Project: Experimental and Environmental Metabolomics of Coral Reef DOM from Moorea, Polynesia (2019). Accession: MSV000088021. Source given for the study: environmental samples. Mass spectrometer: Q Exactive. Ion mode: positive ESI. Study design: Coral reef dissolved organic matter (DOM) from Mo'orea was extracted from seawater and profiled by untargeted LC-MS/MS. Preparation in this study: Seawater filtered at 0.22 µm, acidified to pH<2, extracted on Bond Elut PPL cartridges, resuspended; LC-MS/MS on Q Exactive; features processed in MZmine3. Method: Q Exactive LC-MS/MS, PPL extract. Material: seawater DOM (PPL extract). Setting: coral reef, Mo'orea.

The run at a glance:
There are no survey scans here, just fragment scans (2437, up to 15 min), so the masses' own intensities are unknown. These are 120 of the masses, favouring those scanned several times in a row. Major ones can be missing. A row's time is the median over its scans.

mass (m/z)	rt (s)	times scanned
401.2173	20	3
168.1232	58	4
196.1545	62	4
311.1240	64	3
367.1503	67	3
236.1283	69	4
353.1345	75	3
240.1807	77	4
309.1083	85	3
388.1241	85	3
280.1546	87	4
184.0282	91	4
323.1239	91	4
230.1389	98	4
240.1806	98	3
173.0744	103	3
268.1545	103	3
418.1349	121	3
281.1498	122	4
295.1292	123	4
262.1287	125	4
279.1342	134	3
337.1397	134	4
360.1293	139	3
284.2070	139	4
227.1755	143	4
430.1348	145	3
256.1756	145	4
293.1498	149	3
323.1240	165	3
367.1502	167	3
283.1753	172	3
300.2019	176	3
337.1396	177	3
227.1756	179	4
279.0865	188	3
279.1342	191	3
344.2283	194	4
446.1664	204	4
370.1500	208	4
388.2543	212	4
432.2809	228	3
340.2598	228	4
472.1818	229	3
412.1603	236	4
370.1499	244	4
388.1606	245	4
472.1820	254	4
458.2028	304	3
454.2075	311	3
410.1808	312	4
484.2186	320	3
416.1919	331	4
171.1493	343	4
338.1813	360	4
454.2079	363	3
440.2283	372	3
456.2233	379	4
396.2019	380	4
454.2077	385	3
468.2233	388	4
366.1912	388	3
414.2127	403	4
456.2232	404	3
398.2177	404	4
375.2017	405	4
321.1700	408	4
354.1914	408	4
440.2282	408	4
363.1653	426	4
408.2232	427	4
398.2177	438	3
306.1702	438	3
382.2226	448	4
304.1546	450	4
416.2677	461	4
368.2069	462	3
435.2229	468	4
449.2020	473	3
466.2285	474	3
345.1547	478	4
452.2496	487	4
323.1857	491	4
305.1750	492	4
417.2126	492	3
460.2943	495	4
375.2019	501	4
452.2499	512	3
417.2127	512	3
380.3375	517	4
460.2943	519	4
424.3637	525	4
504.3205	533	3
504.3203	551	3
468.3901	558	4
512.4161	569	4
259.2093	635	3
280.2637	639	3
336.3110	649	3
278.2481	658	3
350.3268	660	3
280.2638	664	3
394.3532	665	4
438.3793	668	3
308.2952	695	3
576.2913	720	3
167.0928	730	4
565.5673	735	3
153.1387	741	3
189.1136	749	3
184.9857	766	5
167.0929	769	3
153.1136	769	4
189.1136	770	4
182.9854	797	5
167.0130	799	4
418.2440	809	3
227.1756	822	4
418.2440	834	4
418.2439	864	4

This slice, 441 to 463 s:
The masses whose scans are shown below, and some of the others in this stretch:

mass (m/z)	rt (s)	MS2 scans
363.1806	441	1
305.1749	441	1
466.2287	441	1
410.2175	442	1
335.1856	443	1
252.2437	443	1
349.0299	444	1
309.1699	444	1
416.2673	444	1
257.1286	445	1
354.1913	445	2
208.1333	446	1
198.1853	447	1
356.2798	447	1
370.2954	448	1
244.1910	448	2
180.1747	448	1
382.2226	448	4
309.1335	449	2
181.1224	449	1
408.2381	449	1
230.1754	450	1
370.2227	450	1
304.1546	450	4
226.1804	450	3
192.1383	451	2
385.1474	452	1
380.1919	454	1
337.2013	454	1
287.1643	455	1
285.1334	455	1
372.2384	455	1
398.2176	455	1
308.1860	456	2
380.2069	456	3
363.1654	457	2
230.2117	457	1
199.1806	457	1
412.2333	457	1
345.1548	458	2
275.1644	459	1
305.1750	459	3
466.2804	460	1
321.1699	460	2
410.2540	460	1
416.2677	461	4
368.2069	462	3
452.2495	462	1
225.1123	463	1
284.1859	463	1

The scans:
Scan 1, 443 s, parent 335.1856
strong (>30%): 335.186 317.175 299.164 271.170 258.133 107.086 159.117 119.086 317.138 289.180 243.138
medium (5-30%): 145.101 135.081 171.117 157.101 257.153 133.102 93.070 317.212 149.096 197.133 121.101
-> Ion formula C19H27O5+; adduct and structure open. (p = 1.00).
Peak formulas, by exact mass: 93.070 C7H9+ | 107.086 C8H11+ | 119.086 C9H11+ | 121.101 C9H13+ | 133.102 C10H13+ | 135.081 C9H11O+ | 145.101 C11H13+ (C8H14O5 lost) | 149.096 C10H13O+ (C9H14O4 lost) | 157.101 C12H13+ (C7H14O5 lost) | 159.117 C12H15+ (C7H12O5 lost) | 171.117 C13H15+ (C6H12O5 lost) | 197.133 C15H17+ (C4H10O5 lost) | 243.138 C16H19O2+ (C3H8O3 lost) | 257.153 C17H21O2+ (C2H6O3 lost) | 271.170 C18H23O2+ (CH2O2 + H2O lost) | 289.180 C18H25O3+ (CH2O2 lost) | 299.164 C19H23O3+ (2 H2O lost) | 317.175 C19H25O4+ (H2O lost) | 335.186 precursor

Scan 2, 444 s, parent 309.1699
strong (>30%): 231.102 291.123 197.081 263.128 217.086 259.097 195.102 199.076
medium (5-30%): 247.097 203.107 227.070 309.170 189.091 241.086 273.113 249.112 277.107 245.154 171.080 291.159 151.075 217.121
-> Ion formula C17H25O5+; adduct and structure open. A better scan would help confirm this. (p = 0.98).
Peak formulas, by exact mass: 151.075 C9H11O2+ (C8H14O3 lost) | 189.091 C12H13O2+ (C5H12O3 lost) | 195.102 C11H15O3+ (C6H10O2 lost) | 197.081 C10H13O4+ (C7H12O lost) | 203.107 C13H15O2+ (C4H10O3 lost) | 231.102 C14H15O3+ | 245.154 C16H21O2+ (CH2O2 + H2O lost) | 247.097 C14H15O4+ | 249.112 C14H17O4+ (C3H8O lost) | 263.128 C15H19O4+ (C2H6O lost) | 291.159 C17H23O4+ (H2O lost) | 309.170 precursor

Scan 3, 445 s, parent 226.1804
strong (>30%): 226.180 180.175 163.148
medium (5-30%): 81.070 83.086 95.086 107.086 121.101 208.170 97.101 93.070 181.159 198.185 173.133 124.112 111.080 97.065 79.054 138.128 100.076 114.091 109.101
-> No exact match. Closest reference: Brassylic acid, O=C(O)CCCCCCCCCCCC(=O)O ([M+H-H2O]+ 227.1642), shifted by -0.9840 (+HN -O). That gives C13H24NO2+. Most simply O replaced by NH (such as acid to amide), position undetermined. Treat the relationship as a lead only.
Peak formulas, by exact mass: 79.054 C6H7+ (C7H17NO2 lost) | 81.070 C6H9+ (C7H15NO2 lost) | 83.086 C6H11+ (C7H13NO2 lost) | 93.070 C7H9+ (C6H15NO2 lost) | 95.086 C7H11+ (C6H13NO2 lost) | 97.065 C6H9O+ (C7H15NO lost) | 97.101 C7H13+ (C6H11NO2 lost) | 100.076 C5H10NO+ (C8H14O lost) | 107.086 C8H11+ (C5H13NO2 lost) | 109.101 C8H13+ (C5H11NO2 lost) | 111.080 C7H11O+ (C6H13NO lost) | 114.091 C6H12NO+ (C7H12O lost) | 121.101 C9H13+ (C4H11NO2 lost) | 124.112 C8H14N+ (C5H10O2 lost) | 138.128 C9H16N+ (C4H8O2 lost) | 163.148 C12H19+ (CH5NO2 lost) | 173.133 C13H17+ (2 H2O + NH3 lost) | 180.175 C12H22N+ (CH2O2 lost) | 181.159 C12H21O+ (CH3NO lost) | 208.170 C13H22NO+ (H2O lost) | 226.180 precursor

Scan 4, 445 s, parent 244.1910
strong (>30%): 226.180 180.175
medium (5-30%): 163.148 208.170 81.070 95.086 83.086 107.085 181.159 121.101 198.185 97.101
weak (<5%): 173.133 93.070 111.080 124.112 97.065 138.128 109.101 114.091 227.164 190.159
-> Likely formula C13H25NO3 ([M+H]+, ion C13H26NO3+). (p = 0.99). Class: Fatty Acyls.
Chance of each structure for C13H25NO3 [M+H]+: 13-amino-13-oxotridecanoic acid, NC(=O)CCCCCCCCCCCC(=O)O (in silico): 0.21 | none of these: 0.79
Peak formulas, by exact mass: 81.070 C6H9+ (C7H17NO3 lost) | 83.086 C6H11+ (C7H15NO3 lost) | 95.086 C7H11+ (C6H15NO3 lost) | 97.101 C7H13+ (C6H13NO3 lost) | 107.085 C8H11+ | 121.101 C9H13+ | 163.148 C12H19+ | 173.133 C13H17+ | 180.175 C12H22N+ (CH2O2 + H2O lost) | 181.159 C12H21O+ (CH5NO2 lost) | 198.185 C12H24NO+ (CH2O2 lost) | 208.170 C13H22NO+ (2 H2O lost) | 226.180 C13H24NO2+ (H2O lost)

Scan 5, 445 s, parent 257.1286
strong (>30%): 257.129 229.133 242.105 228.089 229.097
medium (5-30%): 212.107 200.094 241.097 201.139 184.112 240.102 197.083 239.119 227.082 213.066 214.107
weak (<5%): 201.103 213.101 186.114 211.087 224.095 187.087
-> Ion formula C15H17N2O2+; adduct and structure open. (p = 1.00).
Peak formulas, by exact mass: 184.112 C13H14N+ (C2H3NO2 lost) | 197.083 C13H11NO+• | 200.094 C12H12N2O+• | 201.103 C12H13N2O+ (C3H4O lost) | 201.139 C13H17N2+ (C2O2 lost) | 211.087 C13H11N2O+ (C2H6O lost) | 212.107 C14H14NO+ (CH3NO lost) | 213.066 C12H9N2O2+ (C3H8 lost) | 227.082 C13H11N2O2+ (C2H6 lost) | 228.089 C13H12N2O2+• | 229.097 C13H13N2O2+ (C2H4 lost) | 229.133 C14H17N2O+ (CO lost) | 239.119 C15H15N2O+ (H2O lost) | 240.102 C15H14NO2+ (NH3 lost) | 241.097 C14H13N2O2+ (CH4 lost) | 242.105 C14H14N2O2+• | 257.129 precursor

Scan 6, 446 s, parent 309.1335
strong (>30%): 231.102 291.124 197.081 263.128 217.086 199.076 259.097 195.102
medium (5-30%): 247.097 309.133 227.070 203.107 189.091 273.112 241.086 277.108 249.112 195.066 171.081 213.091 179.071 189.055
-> Likely formula C16H20O6 ([M+H]+, ion C16H21O6+). (p = 0.98). Class: Prenol lipids.
Peak formulas, by exact mass: 171.081 C12H11O+ (C4H10O5 lost) | 179.071 C10H11O3+ (C6H10O3 lost) | 189.055 C11H9O3+ (C5H12O3 lost) | 189.091 C12H13O2+ (C4H8O4 lost) | 195.066 C10H11O4+ (C6H10O2 lost) | 195.102 C11H15O3+ (C5H6O3 lost) | 197.081 C10H13O4+ (C6H8O2 lost) | 199.076 C13H11O2+ | 203.107 C13H15O2+ (C3H6O4 lost) | 213.091 C14H13O2+ | 217.086 C13H13O3+ (C3H8O3 lost) | 227.070 C14H11O3+ | 231.102 C14H15O3+ (C2H6O3 lost) | 241.086 C15H13O3+ | 247.097 C14H15O4+ (C2H6O2 lost) | 249.112 C14H17O4+ (C2H4O2 lost) | 259.097 C15H15O4+ | 263.128 C15H19O4+ (CH2O2 lost) | 273.112 C16H17O4+ (2 H2O lost) | 277.108 C15H17O5+ (CH4O lost) | 291.124 C16H19O5+ (H2O lost) | 309.133 precursor

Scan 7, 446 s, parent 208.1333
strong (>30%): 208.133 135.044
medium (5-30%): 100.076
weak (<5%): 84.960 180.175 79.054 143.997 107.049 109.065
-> Ion formula C12H18NO2+; adduct and structure open. (p = 1.00). Class: Benzene and substituted derivatives.
Peak formulas, by exact mass: 100.076 C5H10NO+ (C7H8O lost) | 135.044 C8H7O2+ (C4H11N lost) | 208.133 precursor

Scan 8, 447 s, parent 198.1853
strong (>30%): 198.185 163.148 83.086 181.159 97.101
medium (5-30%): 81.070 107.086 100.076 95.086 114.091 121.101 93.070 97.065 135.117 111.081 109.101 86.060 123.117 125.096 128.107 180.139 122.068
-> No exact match. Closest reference: 3-hydroxylauric acid, CCCCCCCCCC(O)CC(=O)O ([M+H-H2O]+ 199.1693), shifted by -0.9840 (+HN -O). That gives C12H24NO+. Probably O replaced by NH (such as acid to amide); the site is not known. The link is tentative.
Peak formulas, by exact mass: 81.070 C6H9+ (C6H15NO lost) | 83.086 C6H11+ (C6H13NO lost) | 86.060 C4H8NO+ (C8H16 lost) | 93.070 C7H9+ | 95.086 C7H11+ (C5H13NO lost) | 97.065 C6H9O+ (C6H15N lost) | 97.101 C7H13+ (C5H11NO lost) | 100.076 C5H10NO+ (C7H14 lost) | 107.086 C8H11+ | 109.101 C8H13+ (C4H11NO lost) | 111.081 C7H11O+ (C5H13N lost) | 114.091 C6H12NO+ (C6H12 lost) | 121.101 C9H13+ | 123.117 C9H15+ (C3H9NO lost) | 125.096 C8H13O+ (C4H11N lost) | 128.107 C7H14NO+ (C5H10 lost) | 135.117 C10H15+ | 163.148 C12H19+ (H2O + NH3 lost) | 181.159 C12H21O+ (NH3 lost) | 198.185 precursor

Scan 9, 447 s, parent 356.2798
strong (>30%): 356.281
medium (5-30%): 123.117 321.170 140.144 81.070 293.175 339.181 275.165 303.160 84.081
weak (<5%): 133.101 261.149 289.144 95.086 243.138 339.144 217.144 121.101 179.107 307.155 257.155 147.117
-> Likely formula C20H37NO4 ([M+H]+, ion C20H38NO4+). (p = 0.95). Class: Fatty Acyls.
Peak formulas, by exact mass: 81.070 C6H9+ | 84.081 C5H10N+ | 95.086 C7H11+ | 121.101 C9H13+ | 123.117 C9H15+ | 133.101 C10H13+ | 140.144 C9H18N+ | 147.117 C11H15+ | 179.107 C11H15O2+ | 217.144 C11H21O4+ (C9H17N lost) | 356.281 precursor

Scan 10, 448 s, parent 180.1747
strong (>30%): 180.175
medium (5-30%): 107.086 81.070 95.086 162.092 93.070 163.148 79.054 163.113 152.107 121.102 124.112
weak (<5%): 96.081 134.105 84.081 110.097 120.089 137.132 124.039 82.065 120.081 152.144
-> Ion formula C12H22N+; adduct and structure open. May be an in-source fragment. (p = 1.00).
Peak formulas, by exact mass: 79.054 C6H7+ (C6H15N lost) | 81.070 C6H9+ (C6H13N lost) | 82.065 C5H8N+ (C7H14 lost) | 84.081 C5H10N+ (C7H12 lost) | 93.070 C7H9+ (C5H13N lost) | 95.086 C7H11+ (C5H11N lost) | 96.081 C6H10N+ (C6H12 lost) | 107.086 C8H11+ (C4H11N lost) | 110.097 C7H12N+ (C5H10 lost) | 121.102 C9H13+ (C3H9N lost) | 124.112 C8H14N+ (C4H8 lost) | 137.132 C10H17+ (C2H5N lost) | 152.144 C10H18N+ (C2H4 lost) | 163.148 C12H19+ (NH3 lost) | 180.175 precursor

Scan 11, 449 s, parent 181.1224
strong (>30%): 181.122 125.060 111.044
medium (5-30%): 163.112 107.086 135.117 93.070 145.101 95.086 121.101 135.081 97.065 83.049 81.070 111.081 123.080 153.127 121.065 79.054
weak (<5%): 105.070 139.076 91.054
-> Likely formula C11H16O2 ([M+H]+, ion C11H17O2+). (p = 0.83).
Peak formulas, by exact mass: 79.054 C6H7+ (C5H10O2 lost) | 81.070 C6H9+ (C5H8O2 lost) | 83.049 C5H7O+ (C6H10O lost) | 91.054 C7H7+ (C4H10O2 lost) | 93.070 C7H9+ (C4H8O2 lost) | 95.086 C7H11+ (C4H6O2 lost) | 97.065 C6H9O+ (C5H8O lost) | 105.070 C8H9+ (C3H8O2 lost) | 107.086 C8H11+ (C3H6O2 lost) | 111.044 C6H7O2+ (C5H10 lost) | 111.081 C7H11O+ (C4H6O lost) | 121.065 C8H9O+ (C3H8O lost) | 121.101 C9H13+ (C2H4O2 lost) | 123.080 C8H11O+ (C3H6O lost) | 125.060 C7H9O2+ (C4H8 lost) | 135.081 C9H11O+ (C2H6O lost) | 135.117 C10H15+ (CH2O2 lost) | 139.076 C8H11O2+ (C3H6 lost) | 145.101 C11H13+ (2 H2O lost) | 153.127 C10H17O+ (CO lost) | 163.112 C11H15O+ (H2O lost) | 181.122 precursor

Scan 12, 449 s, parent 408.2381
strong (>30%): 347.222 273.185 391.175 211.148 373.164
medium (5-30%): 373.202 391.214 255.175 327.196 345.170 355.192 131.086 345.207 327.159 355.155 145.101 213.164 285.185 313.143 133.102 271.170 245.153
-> Likely formula C22H30O6 ([M+NH4]+, ion C22H34NO6+). (p = 0.97).
Peak formulas, by exact mass: 131.086 C10H11+ | 133.102 C10H13+ | 145.101 C11H13+ | 211.148 C16H19+ (C6H15NO6 lost) | 213.164 C16H21+ (C6H13NO6 lost) | 245.153 C16H21O2+ (C6H13NO4 lost) | 255.175 C18H23O+ (C4H11NO5 lost) | 271.170 C18H23O2+ (C4H11NO4 lost) | 273.185 C18H25O2+ (C4H9NO4 lost) | 285.185 C19H25O2+ (C3H9NO4 lost) | 313.143 C19H21O4+ | 327.159 C20H23O4+ | 327.196 C21H27O3+ | 345.170 C20H25O5+ | 345.207 C21H29O4+ (CH5NO2 lost) | 347.222 C21H31O4+ (CH3NO2 lost) | 373.202 C22H29O5+ (H2O + NH3 lost)

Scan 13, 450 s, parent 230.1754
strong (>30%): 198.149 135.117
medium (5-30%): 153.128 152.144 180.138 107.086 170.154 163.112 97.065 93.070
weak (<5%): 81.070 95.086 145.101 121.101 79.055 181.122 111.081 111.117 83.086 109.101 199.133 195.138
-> Likely formula C12H23NO3 ([M+H]+, ion C12H24NO3+). (p = 1.00). Class: Fatty Acyls.
Peak formulas, by exact mass: 81.070 C6H9+ (C6H15NO3 lost) | 93.070 C7H9+ | 95.086 C7H11+ (C5H13NO3 lost) | 97.065 C6H9O+ (C6H15NO2 lost) | 107.086 C8H11+ | 135.117 C10H15+ | 152.144 C10H18N+ (C2H6O3 lost) | 153.128 C10H17O+ (C2H7NO2 lost) | 163.112 C11H15O+ | 170.154 C10H20NO+ (C2H4O2 lost) | 180.138 C11H18NO+ | 198.149 C11H20NO2+ (CH4O lost)

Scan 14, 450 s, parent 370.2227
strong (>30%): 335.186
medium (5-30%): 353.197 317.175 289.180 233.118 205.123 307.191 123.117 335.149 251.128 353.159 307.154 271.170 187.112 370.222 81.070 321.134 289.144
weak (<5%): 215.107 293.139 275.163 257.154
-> Likely formula C19H28O6 ([M+NH4]+, ion C19H32NO6+). (p = 0.96).
Peak formulas, by exact mass: 81.070 C6H9+ | 123.117 C9H15+ | 187.112 C13H15O+ | 205.123 C13H17O2+ (C6H15NO4 lost) | 251.128 C14H19O4+ (C5H13NO2 lost) | 257.154 C17H21O2+ | 271.170 C18H23O2+ | 289.144 C17H21O4+ | 289.180 C18H25O3+ | 293.139 C16H21O5+ | 307.154 C17H23O5+ | 307.191 C18H27O4+ (CH5NO2 lost) | 317.175 C19H25O4+ (2 H2O + NH3 lost) | 335.186 C19H27O5+ (H2O + NH3 lost) | 353.197 C19H29O6+ (NH3 lost) | 370.222 precursor

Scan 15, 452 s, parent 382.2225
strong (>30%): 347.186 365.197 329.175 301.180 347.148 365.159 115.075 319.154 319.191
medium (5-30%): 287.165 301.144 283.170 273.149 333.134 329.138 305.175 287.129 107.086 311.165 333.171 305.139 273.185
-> Likely formula C20H28O6 ([M+NH4]+, ion C20H32NO6+). (p = 0.96).
Peak formulas, by exact mass: 107.086 C8H11+ | 115.075 C6H11O2+ | 273.149 C17H21O3+ | 273.185 C18H25O2+ (C2H7NO4 lost) | 283.170 C19H23O2+ | 287.129 C17H19O4+ | 287.165 C18H23O3+ | 301.144 C18H21O4+ | 301.180 C19H25O3+ | 305.139 C17H21O5+ | 305.175 C18H25O4+ (C2H7NO2 lost) | 311.165 C20H23O3+ | 319.154 C18H23O5+ | 319.191 C19H27O4+ (CH5NO2 lost) | 329.175 C20H25O4+ (2 H2O + NH3 lost) | 333.171 C19H25O5+ | 347.186 C20H27O5+ (H2O + NH3 lost) | 365.197 C20H29O6+ (NH3 lost)

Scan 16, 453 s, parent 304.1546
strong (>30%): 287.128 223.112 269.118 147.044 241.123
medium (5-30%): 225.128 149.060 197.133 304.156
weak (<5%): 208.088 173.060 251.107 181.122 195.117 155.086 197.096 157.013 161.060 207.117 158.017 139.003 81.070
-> Likely formula C17H18O4 ([M+NH4]+, ion C17H22NO4+). (p = 0.96).
Peak formulas, by exact mass: 147.044 C9H7O2+ (C8H15NO2 lost) | 149.060 C9H9O2+ (C8H13NO2 lost) | 197.133 C15H17+ (C2H5NO4 lost) | 223.112 C16H15O+ | 225.128 C16H17O+ (CH5NO3 lost) | 241.123 C16H17O2+ (CH5NO2 lost) | 269.118 C17H17O3+ (H2O + NH3 lost) | 287.128 C17H19O4+ (NH3 lost) | 304.156 precursor

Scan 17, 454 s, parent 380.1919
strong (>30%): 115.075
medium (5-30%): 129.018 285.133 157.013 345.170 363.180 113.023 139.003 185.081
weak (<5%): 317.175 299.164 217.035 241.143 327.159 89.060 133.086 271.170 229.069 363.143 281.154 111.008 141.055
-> Likely formula C16H26O9 ([M+NH4]+, ion C16H30NO9+). (p = 0.95).
Peak formulas, by exact mass: 113.023 C5H5O3+ | 115.075 C6H11O2+ | 129.018 C5H5O4+ | 157.013 C6H5O5+ | 185.081 C9H13O4+ (C7H17NO5 lost) | 285.133 C14H21O6+

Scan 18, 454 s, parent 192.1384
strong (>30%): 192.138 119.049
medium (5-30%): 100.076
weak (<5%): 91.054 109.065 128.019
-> Best structure, with high confidence: DEET, CCN(CC)C(=O)c1cccc(C)c1 (C12H17NO, [M+H]+). (p = 0.94). Class: Benzene and substituted derivatives.
Chance of each structure for C12H17NO [M+H]+: DEET, CCN(CC)C(=O)c1cccc(C)c1: 0.94 | none of these: 0.06
Peak formulas, by exact mass: 100.076 C5H10NO+ (C7H8 lost) | 119.049 C8H7O+ (C4H11N lost) | 192.138 precursor

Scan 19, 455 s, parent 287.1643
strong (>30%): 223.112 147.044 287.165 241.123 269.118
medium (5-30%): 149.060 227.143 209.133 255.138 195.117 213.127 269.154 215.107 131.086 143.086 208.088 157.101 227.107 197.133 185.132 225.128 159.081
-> Ion formula C18H23O3+; adduct and structure open. (p = 0.99).
Peak formulas, by exact mass: 131.086 C10H11+ (C8H12O3 lost) | 143.086 C11H11+ (C7H12O3 lost) | 147.044 C9H7O2+ (C9H16O lost) | 149.060 C9H9O2+ (C9H14O lost) | 157.101 C12H13+ (C6H10O3 lost) | 159.081 C11H11O+ (C7H12O2 lost) | 185.132 C14H17+ (C4H6O3 lost) | 195.117 C15H15+ (C3H8O3 lost) | 197.133 C15H17+ (C3H6O3 lost) | 208.088 C15H12O+• | 209.133 C16H17+ (C2H6O3 lost) | 213.127 C15H17O+ (C3H6O2 lost) | 215.107 C14H15O2+ (C4H8O lost) | 223.112 C16H15O+ | 225.128 C16H17O+ (C2H6O2 lost) | 227.107 C15H15O2+ (C3H8O lost) | 227.143 C16H19O+ (C2H4O2 lost) | 241.123 C16H17O2+ (C2H6O lost) | 255.138 C17H19O2+ (CH4O lost) | 269.154 C18H21O2+ (H2O lost) | 287.165 precursor

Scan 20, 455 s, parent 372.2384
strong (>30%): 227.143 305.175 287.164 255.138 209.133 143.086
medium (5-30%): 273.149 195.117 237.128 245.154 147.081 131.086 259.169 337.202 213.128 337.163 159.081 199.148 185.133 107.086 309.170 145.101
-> Likely formula C19H30O6 ([M+NH4]+, ion C19H34NO6+). (p = 0.97).
Peak formulas, by exact mass: 107.086 C8H11+ | 131.086 C10H11+ | 143.086 C11H11+ | 145.101 C11H13+ | 147.081 C10H11O+ | 159.081 C11H11O+ | 185.133 C14H17+ | 195.117 C15H15+ | 199.148 C15H19+ | 209.133 C16H17+ | 227.143 C16H19O+ | 245.154 C16H21O2+ | 255.138 C17H19O2+ | 259.169 C17H23O2+ | 273.149 C17H21O3+ | 287.164 C18H23O3+ | 305.175 C18H25O4+ | 309.170 C17H25O5+ | 337.202 C19H29O5+ (H2O + NH3 lost)

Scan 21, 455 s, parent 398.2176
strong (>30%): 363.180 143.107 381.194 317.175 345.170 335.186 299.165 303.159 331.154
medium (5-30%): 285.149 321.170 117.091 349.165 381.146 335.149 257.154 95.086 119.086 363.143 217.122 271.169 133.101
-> Likely formula C20H28O7 ([M+NH4]+, ion C20H32NO7+). (p = 0.96).
Peak formulas, by exact mass: 95.086 C7H11+ | 117.091 C6H13O2+ | 119.086 C9H11+ | 133.101 C10H13+ | 143.107 C8H15O2+ | 217.122 C14H17O2+ (C6H15NO5 lost) | 257.154 C17H21O2+ | 271.169 C18H23O2+ | 285.149 C18H21O3+ | 299.165 C19H23O3+ | 303.159 C18H23O4+ | 317.175 C19H25O4+ | 321.170 C18H25O5+ (C2H7NO2 lost) | 331.154 C19H23O5+ | 335.149 C18H23O6+ | 335.186 C19H27O5+ (CH5NO2 lost) | 345.170 C20H25O5+ (2 H2O + NH3 lost) | 349.165 C19H25O6+ | 363.180 C20H27O6+ (H2O + NH3 lost)

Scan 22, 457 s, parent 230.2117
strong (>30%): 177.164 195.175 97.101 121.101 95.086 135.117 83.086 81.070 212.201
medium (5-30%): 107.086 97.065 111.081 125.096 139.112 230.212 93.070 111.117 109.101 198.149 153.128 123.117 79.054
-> Ion formula C13H28NO2+; adduct and structure open. (p = 0.99).
Peak formulas, by exact mass: 79.054 C6H7+ | 81.070 C6H9+ | 83.086 C6H11+ (C7H17NO2 lost) | 93.070 C7H9+ | 95.086 C7H11+ | 97.065 C6H9O+ | 97.101 C7H13+ (C6H15NO2 lost) | 107.086 C8H11+ | 109.101 C8H13+ | 111.081 C7H11O+ | 111.117 C8H15+ (C5H13NO2 lost) | 121.101 C9H13+ | 123.117 C9H15+ | 125.096 C8H13O+ | 135.117 C10H15+ | 153.128 C10H17O+ | 177.164 C13H21+ (2 H2O + NH3 lost) | 195.175 C13H23O+ (H2O + NH3 lost) | 212.201 C13H26NO+ (H2O lost) | 230.212 precursor

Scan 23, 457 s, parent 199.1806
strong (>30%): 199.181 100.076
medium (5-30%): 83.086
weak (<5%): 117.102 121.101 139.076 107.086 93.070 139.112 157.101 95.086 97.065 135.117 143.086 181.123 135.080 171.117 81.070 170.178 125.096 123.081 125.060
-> Likely formula C11H22N2O ([M+H]+, ion C11H23N2O+). (p = 0.98).
Peak formulas, by exact mass: 83.086 C6H11+ (C5H12N2O lost) | 100.076 C5H10NO+ (C6H13N lost) | 107.086 C8H11+ | 117.102 C5H13N2O+ (C6H10 lost) | 121.101 C9H13+ | 199.181 precursor

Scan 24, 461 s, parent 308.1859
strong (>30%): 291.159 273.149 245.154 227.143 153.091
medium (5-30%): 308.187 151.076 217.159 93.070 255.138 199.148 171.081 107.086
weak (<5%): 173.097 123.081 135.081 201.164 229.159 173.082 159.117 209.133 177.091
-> Likely formula C17H22O4 ([M+NH4]+, ion C17H26NO4+). (p = 0.99).
Peak formulas, by exact mass: 93.070 C7H9+ | 107.086 C8H11+ | 151.076 C9H11O2+ (C8H15NO2 lost) | 153.091 C9H13O2+ (C8H13NO2 lost) | 199.148 C15H19+ (C2H7NO4 lost) | 217.159 C15H21O+ (C2H5NO3 lost) | 227.143 C16H19O+ | 245.154 C16H21O2+ (CH5NO2 lost) | 255.138 C17H19O2+ (2 H2O + NH3 lost) | 273.149 C17H21O3+ (H2O + NH3 lost) | 291.159 C17H23O4+ (NH3 lost) | 308.187 precursor

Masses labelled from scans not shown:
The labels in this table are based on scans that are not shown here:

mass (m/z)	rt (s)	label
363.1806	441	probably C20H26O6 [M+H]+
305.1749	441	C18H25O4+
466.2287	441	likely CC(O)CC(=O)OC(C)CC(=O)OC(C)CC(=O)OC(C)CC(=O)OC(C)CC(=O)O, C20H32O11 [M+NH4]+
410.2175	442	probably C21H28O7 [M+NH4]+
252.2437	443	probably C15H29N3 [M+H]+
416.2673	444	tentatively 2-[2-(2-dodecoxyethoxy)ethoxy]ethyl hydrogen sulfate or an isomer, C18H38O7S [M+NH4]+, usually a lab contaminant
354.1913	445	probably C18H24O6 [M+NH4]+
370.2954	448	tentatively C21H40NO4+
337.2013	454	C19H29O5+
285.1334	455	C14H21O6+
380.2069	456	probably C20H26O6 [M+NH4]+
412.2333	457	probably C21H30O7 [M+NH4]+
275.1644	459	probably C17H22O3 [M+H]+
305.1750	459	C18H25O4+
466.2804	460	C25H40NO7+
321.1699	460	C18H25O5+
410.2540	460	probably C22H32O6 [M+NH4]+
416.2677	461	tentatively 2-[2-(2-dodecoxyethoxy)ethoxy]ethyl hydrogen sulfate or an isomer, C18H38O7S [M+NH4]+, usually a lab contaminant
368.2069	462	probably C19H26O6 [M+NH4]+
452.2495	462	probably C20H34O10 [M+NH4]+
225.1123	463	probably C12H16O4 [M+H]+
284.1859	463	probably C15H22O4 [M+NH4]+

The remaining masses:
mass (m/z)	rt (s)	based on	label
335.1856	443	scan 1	C19H27O5+
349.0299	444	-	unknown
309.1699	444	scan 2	probably C17H25O5+
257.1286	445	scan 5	C15H17N2O2+
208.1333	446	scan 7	C12H18NO2+
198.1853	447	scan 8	C12H24NO+
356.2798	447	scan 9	probably C20H37NO4 [M+H]+
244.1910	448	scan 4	probably C13H25NO3 [M+H]+
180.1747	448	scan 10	C12H22N+
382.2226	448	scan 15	probably C20H28O6 [M+NH4]+
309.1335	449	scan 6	probably C16H20O6 [M+H]+
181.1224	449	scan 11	probably C11H16O2 [M+H]+
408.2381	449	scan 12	probably C22H30O6 [M+NH4]+
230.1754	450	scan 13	probably C12H23NO3 [M+H]+
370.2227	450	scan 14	probably C19H28O6 [M+NH4]+
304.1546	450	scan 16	probably C17H18O4 [M+NH4]+
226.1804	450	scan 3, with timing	probably [M+H-H2O]+ of the molecule that gives 244.1910 (C13H25NO3)
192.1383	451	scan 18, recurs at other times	DEET, C12H17NO [M+H]+ (perhaps background, or a peak's tail)
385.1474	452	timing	probably [M+Na]+ of the molecule that gives 380.1919 (C16H26O9)
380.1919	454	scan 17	probably C16H26O9 [M+NH4]+
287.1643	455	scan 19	C18H23O3+
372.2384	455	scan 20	probably C19H30O6 [M+NH4]+
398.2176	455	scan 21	probably C20H28O7 [M+NH4]+
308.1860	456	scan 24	probably C17H22O4 [M+NH4]+
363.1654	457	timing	probably [M+H]+ of the molecule that gives 380.1919 (C16H26O9)
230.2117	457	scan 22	C13H28NO2+
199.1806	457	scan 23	probably C11H22N2O [M+H]+
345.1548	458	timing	probably [M+H-H2O]+ of the molecule that gives 380.1919 (C16H26O9)

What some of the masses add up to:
- At 448 s, 2 masses probably come from one molecule, C13H25NO3: 244.1910 [M+H]+ and 226.1804 [M+H-H2O]+.
- At 454 s, 4 masses probably come from one molecule, C16H26O9: 380.1919 [M+NH4]+, 363.1654 [M+H]+, 385.1474 [M+Na]+ and 345.1548 [M+H-H2O]+.